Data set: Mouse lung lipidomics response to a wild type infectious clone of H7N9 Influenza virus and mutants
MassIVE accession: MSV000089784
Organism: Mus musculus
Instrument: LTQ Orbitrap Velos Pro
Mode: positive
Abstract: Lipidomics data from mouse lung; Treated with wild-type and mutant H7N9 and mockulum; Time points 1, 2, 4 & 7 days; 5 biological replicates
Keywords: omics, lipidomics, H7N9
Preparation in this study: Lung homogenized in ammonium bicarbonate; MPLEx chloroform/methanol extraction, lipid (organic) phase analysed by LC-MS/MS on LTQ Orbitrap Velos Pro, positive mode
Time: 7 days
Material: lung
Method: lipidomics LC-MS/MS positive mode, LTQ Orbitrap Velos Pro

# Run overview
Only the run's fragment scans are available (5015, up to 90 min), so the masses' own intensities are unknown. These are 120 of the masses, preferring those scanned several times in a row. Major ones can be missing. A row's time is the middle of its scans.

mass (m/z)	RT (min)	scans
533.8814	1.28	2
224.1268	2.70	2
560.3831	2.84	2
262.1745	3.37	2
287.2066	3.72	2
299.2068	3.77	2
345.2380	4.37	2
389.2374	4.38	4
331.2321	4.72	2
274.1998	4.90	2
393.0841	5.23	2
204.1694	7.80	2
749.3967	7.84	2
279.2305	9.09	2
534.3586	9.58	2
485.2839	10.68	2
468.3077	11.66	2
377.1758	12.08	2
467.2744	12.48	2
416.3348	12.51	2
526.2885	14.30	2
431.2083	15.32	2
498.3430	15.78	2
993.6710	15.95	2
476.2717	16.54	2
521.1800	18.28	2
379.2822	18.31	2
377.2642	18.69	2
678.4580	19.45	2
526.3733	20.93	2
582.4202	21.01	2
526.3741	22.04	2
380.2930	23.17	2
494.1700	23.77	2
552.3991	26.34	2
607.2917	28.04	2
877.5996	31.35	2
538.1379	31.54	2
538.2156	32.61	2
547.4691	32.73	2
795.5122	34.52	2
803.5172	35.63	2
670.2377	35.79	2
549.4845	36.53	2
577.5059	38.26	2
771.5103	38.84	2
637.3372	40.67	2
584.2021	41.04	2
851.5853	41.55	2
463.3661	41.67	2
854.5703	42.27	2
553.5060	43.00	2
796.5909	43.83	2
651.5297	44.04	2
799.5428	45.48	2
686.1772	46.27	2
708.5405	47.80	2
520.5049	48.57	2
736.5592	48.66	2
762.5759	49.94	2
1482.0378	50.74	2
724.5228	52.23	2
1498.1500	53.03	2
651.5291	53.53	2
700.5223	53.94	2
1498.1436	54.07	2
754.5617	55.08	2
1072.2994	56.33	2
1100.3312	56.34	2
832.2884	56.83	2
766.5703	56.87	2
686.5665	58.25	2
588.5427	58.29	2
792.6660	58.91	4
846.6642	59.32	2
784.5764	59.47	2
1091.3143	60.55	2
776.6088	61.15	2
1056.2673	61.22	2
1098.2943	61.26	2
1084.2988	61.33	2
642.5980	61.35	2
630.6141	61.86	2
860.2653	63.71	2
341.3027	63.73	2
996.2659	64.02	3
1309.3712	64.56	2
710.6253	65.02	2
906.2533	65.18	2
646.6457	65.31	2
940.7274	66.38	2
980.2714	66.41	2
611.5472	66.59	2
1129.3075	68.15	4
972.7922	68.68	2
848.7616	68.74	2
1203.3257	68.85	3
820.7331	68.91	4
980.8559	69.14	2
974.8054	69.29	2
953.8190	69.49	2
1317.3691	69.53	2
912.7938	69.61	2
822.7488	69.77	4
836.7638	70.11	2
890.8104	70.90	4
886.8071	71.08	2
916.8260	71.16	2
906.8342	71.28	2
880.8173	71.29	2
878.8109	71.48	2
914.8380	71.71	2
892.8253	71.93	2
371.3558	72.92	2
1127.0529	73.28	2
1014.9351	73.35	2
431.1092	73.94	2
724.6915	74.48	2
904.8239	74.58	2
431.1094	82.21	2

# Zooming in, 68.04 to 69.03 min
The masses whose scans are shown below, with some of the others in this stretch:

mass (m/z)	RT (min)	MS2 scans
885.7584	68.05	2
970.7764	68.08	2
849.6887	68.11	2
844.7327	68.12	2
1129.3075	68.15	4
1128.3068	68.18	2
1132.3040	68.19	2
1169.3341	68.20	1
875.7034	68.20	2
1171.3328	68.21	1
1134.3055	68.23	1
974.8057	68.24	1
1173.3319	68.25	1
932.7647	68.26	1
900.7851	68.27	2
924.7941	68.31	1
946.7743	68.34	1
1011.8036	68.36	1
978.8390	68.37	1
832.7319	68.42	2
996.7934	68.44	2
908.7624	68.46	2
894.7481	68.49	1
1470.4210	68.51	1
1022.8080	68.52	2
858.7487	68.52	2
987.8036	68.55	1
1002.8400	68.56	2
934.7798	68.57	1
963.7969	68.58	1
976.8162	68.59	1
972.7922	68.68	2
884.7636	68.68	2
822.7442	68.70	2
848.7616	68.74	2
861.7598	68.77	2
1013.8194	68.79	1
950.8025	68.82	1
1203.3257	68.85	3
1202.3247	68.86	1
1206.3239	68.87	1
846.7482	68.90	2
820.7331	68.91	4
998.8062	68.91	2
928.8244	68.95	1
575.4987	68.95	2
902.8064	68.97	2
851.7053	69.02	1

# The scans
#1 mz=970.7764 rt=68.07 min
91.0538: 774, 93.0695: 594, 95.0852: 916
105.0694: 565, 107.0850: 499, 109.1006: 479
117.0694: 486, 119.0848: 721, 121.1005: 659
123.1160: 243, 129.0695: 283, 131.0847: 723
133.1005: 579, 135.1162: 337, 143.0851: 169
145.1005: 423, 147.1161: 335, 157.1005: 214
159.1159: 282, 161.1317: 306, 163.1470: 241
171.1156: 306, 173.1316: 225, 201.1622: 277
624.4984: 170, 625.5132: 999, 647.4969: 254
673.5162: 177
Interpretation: Level 3: TG 60:11 | C63H100O6 | [M+NH4]+.
Peak assignments: 673.5162 C45H69O4+ | 625.5132 C41H69O4+ | 624.4984 C40H66NO4+ | 201.1622 C15H21+ | 173.1316 C13H17+ | 171.1156 C13H15+ | 163.1470 C12H19+ | 161.1317 C12H17+ | 159.1159 C12H15+ | 157.1005 C12H13+ | 147.1161 C11H15+ | 145.1005 C11H13+ | 143.0851 C11H11+ | 135.1162 C10H15+ | 133.1005 C10H13+ | 131.0847 C10H11+ | 129.0695 C10H9+ | 123.1160 C9H15+ | 121.1005 C9H13+ | 119.0848 C9H11+ | 117.0694 C9H9+ | 109.1006 C8H13+ | 107.0850 C8H11+ | 105.0694 C8H9+ | 95.0852 C7H11+ | 93.0695 C7H9+ | 91.0538 C7H7+

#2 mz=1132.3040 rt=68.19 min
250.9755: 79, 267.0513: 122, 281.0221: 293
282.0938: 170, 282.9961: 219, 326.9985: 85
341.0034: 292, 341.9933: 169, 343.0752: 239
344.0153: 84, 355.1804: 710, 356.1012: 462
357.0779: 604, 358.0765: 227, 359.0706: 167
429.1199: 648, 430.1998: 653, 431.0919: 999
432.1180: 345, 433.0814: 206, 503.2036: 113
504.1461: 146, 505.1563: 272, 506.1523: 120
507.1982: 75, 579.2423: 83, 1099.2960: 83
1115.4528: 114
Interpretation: Reads as siloxane background ion. This scan alone may not settle the call.

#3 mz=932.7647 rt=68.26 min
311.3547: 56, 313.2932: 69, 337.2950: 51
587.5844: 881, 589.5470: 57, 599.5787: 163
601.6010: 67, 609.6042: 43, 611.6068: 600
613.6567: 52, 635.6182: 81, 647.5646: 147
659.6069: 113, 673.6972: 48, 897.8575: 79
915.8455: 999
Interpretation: Ion formula probably C60H102NO6+.

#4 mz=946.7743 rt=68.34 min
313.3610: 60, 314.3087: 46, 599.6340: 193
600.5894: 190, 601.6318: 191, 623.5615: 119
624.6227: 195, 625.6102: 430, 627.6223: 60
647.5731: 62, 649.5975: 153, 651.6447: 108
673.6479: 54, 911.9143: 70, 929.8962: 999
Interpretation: Ion formula probably C59H105NNaO6+. Another ion of the same compound would help confirm this.

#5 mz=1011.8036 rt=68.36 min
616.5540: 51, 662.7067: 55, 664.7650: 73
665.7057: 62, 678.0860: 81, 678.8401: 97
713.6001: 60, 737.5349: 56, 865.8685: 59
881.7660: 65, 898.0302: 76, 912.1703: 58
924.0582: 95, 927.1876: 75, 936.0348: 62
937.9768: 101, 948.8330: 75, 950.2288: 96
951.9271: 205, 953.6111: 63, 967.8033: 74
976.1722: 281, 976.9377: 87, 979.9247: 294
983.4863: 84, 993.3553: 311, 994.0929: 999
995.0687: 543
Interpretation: Ion formula probably C65H107N2O6+. Another ion of the same compound would help confirm this. Much of the strong signal is not assigned to this ion.

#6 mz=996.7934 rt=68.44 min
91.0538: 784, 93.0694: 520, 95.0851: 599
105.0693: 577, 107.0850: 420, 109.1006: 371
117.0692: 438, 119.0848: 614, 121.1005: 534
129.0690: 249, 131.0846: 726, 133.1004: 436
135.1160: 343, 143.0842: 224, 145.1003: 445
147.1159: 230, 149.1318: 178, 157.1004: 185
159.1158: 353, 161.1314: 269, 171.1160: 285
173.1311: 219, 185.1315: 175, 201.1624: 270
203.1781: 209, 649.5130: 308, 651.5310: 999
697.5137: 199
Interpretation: Level 3: TG 62:12 | C65H102O6 | [M+NH4]+.
Peak assignments: 697.5137 C47H69O4+ | 651.5310 C43H71O4+ | 649.5130 C43H69O4+ | 203.1781 C15H23+ | 201.1624 C15H21+ | 185.1315 C14H17+ | 173.1311 C13H17+ | 171.1160 C13H15+ | 161.1314 C12H17+ | 159.1158 C12H15+ | 157.1004 C12H13+ | 149.1318 C11H17+ | 147.1159 C11H15+ | 145.1003 C11H13+ | 143.0842 C11H11+ | 135.1160 C10H15+ | 133.1004 C10H13+ | 131.0846 C10H11+ | 129.0690 C10H9+ | 121.1005 C9H13+ | 119.0848 C9H11+ | 117.0692 C9H9+ | 109.1006 C8H13+ | 107.0850 C8H11+ | 105.0693 C8H9+ | 95.0851 C7H11+ | 93.0694 C7H9+ | 91.0538 C7H7+

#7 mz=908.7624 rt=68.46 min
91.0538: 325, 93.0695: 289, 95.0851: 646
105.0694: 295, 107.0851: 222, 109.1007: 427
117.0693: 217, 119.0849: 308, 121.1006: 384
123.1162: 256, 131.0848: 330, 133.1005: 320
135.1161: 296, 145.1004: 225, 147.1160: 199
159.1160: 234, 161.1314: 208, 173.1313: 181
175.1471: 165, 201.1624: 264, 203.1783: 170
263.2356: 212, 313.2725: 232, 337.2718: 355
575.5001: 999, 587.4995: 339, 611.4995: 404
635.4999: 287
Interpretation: triacylglycerol; TG 55:7; C58H98O6; [M+NH4]+.
Peak assignments: 635.4999 C42H67O4+ | 611.4995 C40H67O4+ | 587.4995 C38H67O4+ | 575.5001 C37H67O4+ | 337.2718 C21H37O3+ | 313.2725 C19H37O3+ | 263.2356 C18H31O+ | 203.1783 C15H23+ | 201.1624 C15H21+ | 175.1471 C13H19+ | 173.1313 C13H17+ | 161.1314 C12H17+ | 159.1160 C12H15+ | 147.1160 C11H15+ | 145.1004 C11H13+ | 135.1161 C10H15+ | 133.1005 C10H13+ | 131.0848 C10H11+ | 123.1162 C9H15+ | 121.1006 C9H13+ | 119.0849 C9H11+ | 117.0693 C9H9+ | 109.1007 C8H13+ | 107.0851 C8H11+ | 105.0694 C8H9+ | 95.0851 C7H11+ | 93.0695 C7H9+ | 91.0538 C7H7+

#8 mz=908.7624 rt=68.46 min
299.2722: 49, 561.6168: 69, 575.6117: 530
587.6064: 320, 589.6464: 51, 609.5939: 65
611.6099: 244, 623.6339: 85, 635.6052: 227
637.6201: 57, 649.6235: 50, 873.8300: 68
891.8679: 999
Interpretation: Ion formula probably C58H102NO6+.

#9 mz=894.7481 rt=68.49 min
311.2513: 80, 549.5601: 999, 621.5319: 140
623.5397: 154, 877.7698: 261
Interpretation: Ion formula probably C57H100NO6+.
Peak assignments: 621.5319 C38H71NO5+• | 549.5601 C37H73O2+

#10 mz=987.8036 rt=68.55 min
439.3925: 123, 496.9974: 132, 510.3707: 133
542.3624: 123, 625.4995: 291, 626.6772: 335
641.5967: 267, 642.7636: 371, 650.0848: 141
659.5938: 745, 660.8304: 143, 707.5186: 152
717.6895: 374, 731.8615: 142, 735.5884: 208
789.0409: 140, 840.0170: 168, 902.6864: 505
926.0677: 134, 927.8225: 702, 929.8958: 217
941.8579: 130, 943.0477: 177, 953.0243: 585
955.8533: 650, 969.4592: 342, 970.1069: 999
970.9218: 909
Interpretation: Ion formula probably C63H107N2O6+. Another ion of the same compound would help confirm this.

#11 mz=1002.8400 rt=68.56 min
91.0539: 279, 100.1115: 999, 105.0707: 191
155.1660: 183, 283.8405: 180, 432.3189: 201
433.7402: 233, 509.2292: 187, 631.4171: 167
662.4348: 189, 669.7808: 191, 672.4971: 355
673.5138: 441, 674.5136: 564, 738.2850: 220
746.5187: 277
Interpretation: The ion is C65H112NO6+. Likely class: Glycerolipids.
Peak assignments: 674.5136 C44H68NO4+ | 673.5138 C45H69O4+ | 91.0539 C7H7+

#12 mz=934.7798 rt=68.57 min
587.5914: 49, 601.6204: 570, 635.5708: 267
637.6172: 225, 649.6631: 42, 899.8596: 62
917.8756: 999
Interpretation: Ion formula probably C60H104NO6+.

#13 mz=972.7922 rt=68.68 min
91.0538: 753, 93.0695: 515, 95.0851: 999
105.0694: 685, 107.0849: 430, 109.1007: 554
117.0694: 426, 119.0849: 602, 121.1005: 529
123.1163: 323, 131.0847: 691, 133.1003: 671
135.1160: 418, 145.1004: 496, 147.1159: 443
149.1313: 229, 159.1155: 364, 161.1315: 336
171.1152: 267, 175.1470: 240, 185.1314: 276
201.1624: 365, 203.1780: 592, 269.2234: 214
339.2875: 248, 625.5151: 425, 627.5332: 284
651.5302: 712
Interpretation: triacylglycerol; TG 60:10; C63H102O6; [M+NH4]+.
Peak assignments: 651.5302 C43H71O4+ | 627.5332 C41H71O4+ | 625.5151 C41H69O4+ | 339.2875 C21H39O3+ | 203.1780 C15H23+ | 201.1624 C15H21+ | 185.1314 C14H17+ | 175.1470 C13H19+ | 171.1152 C13H15+ | 161.1315 C12H17+ | 159.1155 C12H15+ | 149.1313 C11H17+ | 147.1159 C11H15+ | 145.1004 C11H13+ | 135.1160 C10H15+ | 133.1003 C10H13+ | 131.0847 C10H11+ | 123.1163 C9H15+ | 121.1005 C9H13+ | 119.0849 C9H11+ | 117.0694 C9H9+ | 109.1007 C8H13+ | 107.0849 C8H11+ | 105.0694 C8H9+ | 95.0851 C7H11+ | 93.0695 C7H9+ | 91.0538 C7H7+

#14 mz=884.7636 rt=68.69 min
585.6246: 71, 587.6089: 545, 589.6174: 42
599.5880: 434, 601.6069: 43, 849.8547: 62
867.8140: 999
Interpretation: Ion formula probably C56H102NO6+. Much of the strong signal is not assigned to this ion.

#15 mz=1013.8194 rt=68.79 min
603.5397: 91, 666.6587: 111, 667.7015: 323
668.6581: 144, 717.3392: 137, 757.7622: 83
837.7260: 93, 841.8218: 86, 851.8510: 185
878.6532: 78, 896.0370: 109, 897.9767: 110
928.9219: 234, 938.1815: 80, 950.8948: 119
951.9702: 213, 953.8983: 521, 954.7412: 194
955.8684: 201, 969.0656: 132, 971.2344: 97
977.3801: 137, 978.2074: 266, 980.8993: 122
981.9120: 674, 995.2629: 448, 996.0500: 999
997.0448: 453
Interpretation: Ion formula probably C65H109N2O6+. Another ion of the same compound would help confirm this. Much of the strong signal is not assigned to this ion.

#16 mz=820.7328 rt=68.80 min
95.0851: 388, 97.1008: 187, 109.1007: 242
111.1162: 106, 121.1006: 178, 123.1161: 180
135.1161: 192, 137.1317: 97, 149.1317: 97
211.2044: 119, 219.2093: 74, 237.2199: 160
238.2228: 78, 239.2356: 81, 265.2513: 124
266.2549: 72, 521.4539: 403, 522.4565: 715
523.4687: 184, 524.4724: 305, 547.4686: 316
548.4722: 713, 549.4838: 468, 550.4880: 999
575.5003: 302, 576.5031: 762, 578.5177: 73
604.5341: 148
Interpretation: Level 3: TG 48:2 | C51H94O6 | [M+NH4]+.
Peak assignments: 575.5003 C37H67O4+ | 549.4838 C35H65O4+ | 547.4686 C35H63O4+ | 523.4687 C33H63O4+ | 521.4539 C33H61O4+ | 265.2513 C18H33O+ | 239.2356 C16H31O+ | 237.2199 C16H29O+ | 219.2093 C16H27+ | 211.2044 C14H27O+ | 149.1317 C11H17+ | 137.1317 C10H17+ | 135.1161 C10H15+ | 123.1161 C9H15+ | 121.1006 C9H13+ | 111.1162 C8H15+ | 109.1007 C8H13+ | 97.1008 C7H13+ | 95.0851 C7H11+

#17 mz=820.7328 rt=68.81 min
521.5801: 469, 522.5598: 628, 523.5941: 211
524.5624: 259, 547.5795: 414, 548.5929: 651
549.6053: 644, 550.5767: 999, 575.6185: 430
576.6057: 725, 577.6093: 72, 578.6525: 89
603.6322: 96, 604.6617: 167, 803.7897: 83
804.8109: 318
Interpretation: The ion is C51H98NO6+. This scan alone may not settle the call.

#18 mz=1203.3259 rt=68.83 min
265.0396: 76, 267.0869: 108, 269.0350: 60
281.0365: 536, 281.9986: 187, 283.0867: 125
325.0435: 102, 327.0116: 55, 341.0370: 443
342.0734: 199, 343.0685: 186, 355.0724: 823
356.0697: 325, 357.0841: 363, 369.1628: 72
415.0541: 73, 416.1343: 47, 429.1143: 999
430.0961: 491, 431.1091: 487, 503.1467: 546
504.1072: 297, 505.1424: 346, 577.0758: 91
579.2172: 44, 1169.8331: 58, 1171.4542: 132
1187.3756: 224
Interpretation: Reads as siloxane background ion. This scan alone may not settle the call.

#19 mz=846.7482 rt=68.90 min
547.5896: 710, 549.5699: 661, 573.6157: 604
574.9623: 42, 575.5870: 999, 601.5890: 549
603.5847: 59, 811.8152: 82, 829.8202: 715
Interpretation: The ion is C53H100NO6+. This scan alone may not settle the call.

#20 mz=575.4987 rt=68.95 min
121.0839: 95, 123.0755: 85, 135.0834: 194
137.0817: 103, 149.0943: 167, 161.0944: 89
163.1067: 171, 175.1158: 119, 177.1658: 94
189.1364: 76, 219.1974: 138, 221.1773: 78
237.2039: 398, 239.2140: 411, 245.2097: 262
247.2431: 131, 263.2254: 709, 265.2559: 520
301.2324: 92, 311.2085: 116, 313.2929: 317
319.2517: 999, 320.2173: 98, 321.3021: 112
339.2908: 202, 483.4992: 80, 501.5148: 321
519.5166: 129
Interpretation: The ion is C37H67O4+. This scan alone may not settle the call. Much of the strong signal is not assigned to this ion.

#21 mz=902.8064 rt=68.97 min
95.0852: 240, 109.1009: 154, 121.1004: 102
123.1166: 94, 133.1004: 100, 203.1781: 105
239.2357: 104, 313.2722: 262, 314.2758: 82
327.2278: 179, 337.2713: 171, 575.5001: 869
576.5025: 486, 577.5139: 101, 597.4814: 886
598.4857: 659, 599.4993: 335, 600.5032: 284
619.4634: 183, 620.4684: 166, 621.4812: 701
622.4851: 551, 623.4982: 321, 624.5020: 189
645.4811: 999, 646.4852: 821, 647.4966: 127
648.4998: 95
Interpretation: Fragments with one fitting formula: 133.1004 C10H13+, 123.1166 C9H15+, 121.1004 C9H13+, 109.1009 C8H13+, 95.0852 C7H11+.

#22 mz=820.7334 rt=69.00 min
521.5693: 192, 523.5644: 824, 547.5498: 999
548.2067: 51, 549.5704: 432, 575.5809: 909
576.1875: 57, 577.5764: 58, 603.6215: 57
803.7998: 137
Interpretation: The ion is C51H98NO6+. This scan alone may not settle the call.

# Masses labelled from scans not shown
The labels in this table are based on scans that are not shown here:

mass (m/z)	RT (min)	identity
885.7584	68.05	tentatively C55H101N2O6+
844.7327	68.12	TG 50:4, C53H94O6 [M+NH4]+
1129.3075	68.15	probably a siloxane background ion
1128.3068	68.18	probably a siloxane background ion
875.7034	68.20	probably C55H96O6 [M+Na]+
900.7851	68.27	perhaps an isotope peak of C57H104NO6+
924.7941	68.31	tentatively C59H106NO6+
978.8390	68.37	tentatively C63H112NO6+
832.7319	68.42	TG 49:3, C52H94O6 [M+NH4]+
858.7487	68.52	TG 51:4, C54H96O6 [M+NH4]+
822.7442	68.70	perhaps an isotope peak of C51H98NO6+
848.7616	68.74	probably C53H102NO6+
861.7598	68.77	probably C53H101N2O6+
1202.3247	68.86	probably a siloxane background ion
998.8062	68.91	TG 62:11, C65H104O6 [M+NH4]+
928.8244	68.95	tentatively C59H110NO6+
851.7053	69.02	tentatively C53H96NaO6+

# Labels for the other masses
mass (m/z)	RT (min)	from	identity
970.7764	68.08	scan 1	TG 60:11, C63H100O6 [M+NH4]+
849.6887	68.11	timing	probably [M+Na]+ of the molecule that gives 844.7327 (TG 50:4)
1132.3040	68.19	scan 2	probably a siloxane background ion
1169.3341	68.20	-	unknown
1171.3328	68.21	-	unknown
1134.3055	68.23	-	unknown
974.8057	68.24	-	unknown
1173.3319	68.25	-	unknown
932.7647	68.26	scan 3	tentatively C60H102NO6+
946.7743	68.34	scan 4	tentatively C59H105NNaO6+
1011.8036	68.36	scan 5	tentatively C65H107N2O6+ (the spectrum may be mixed)
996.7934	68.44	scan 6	TG 62:12, C65H102O6 [M+NH4]+
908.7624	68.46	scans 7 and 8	TG 55:7, C58H98O6 [M+NH4]+
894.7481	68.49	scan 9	tentatively C57H100NO6+
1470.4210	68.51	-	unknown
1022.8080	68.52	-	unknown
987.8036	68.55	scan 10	tentatively C63H107N2O6+
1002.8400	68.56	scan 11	C65H112NO6+
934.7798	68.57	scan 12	tentatively C60H104NO6+
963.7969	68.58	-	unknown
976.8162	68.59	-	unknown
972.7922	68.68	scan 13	TG 60:10, C63H102O6 [M+NH4]+
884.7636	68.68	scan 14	tentatively C56H102NO6+ (the spectrum may be mixed)
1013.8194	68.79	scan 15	tentatively C65H109N2O6+ (the spectrum may be mixed)
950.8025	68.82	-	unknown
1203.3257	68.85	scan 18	probably a siloxane background ion
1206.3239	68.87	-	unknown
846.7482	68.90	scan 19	probably C53H100NO6+
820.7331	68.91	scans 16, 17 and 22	TG 48:2, C51H94O6 [M+NH4]+
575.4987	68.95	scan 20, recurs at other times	probably C37H67O4+ (the spectrum may be mixed) (perhaps background, or a peak's tail)
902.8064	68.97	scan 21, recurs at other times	unknown (perhaps background, or a peak's tail)

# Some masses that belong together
- At 68.12 min, 2 masses probably come from one molecule, TG 50:4 (C53H94O6): 844.7327 [M+NH4]+ and 849.6887 [M+Na]+.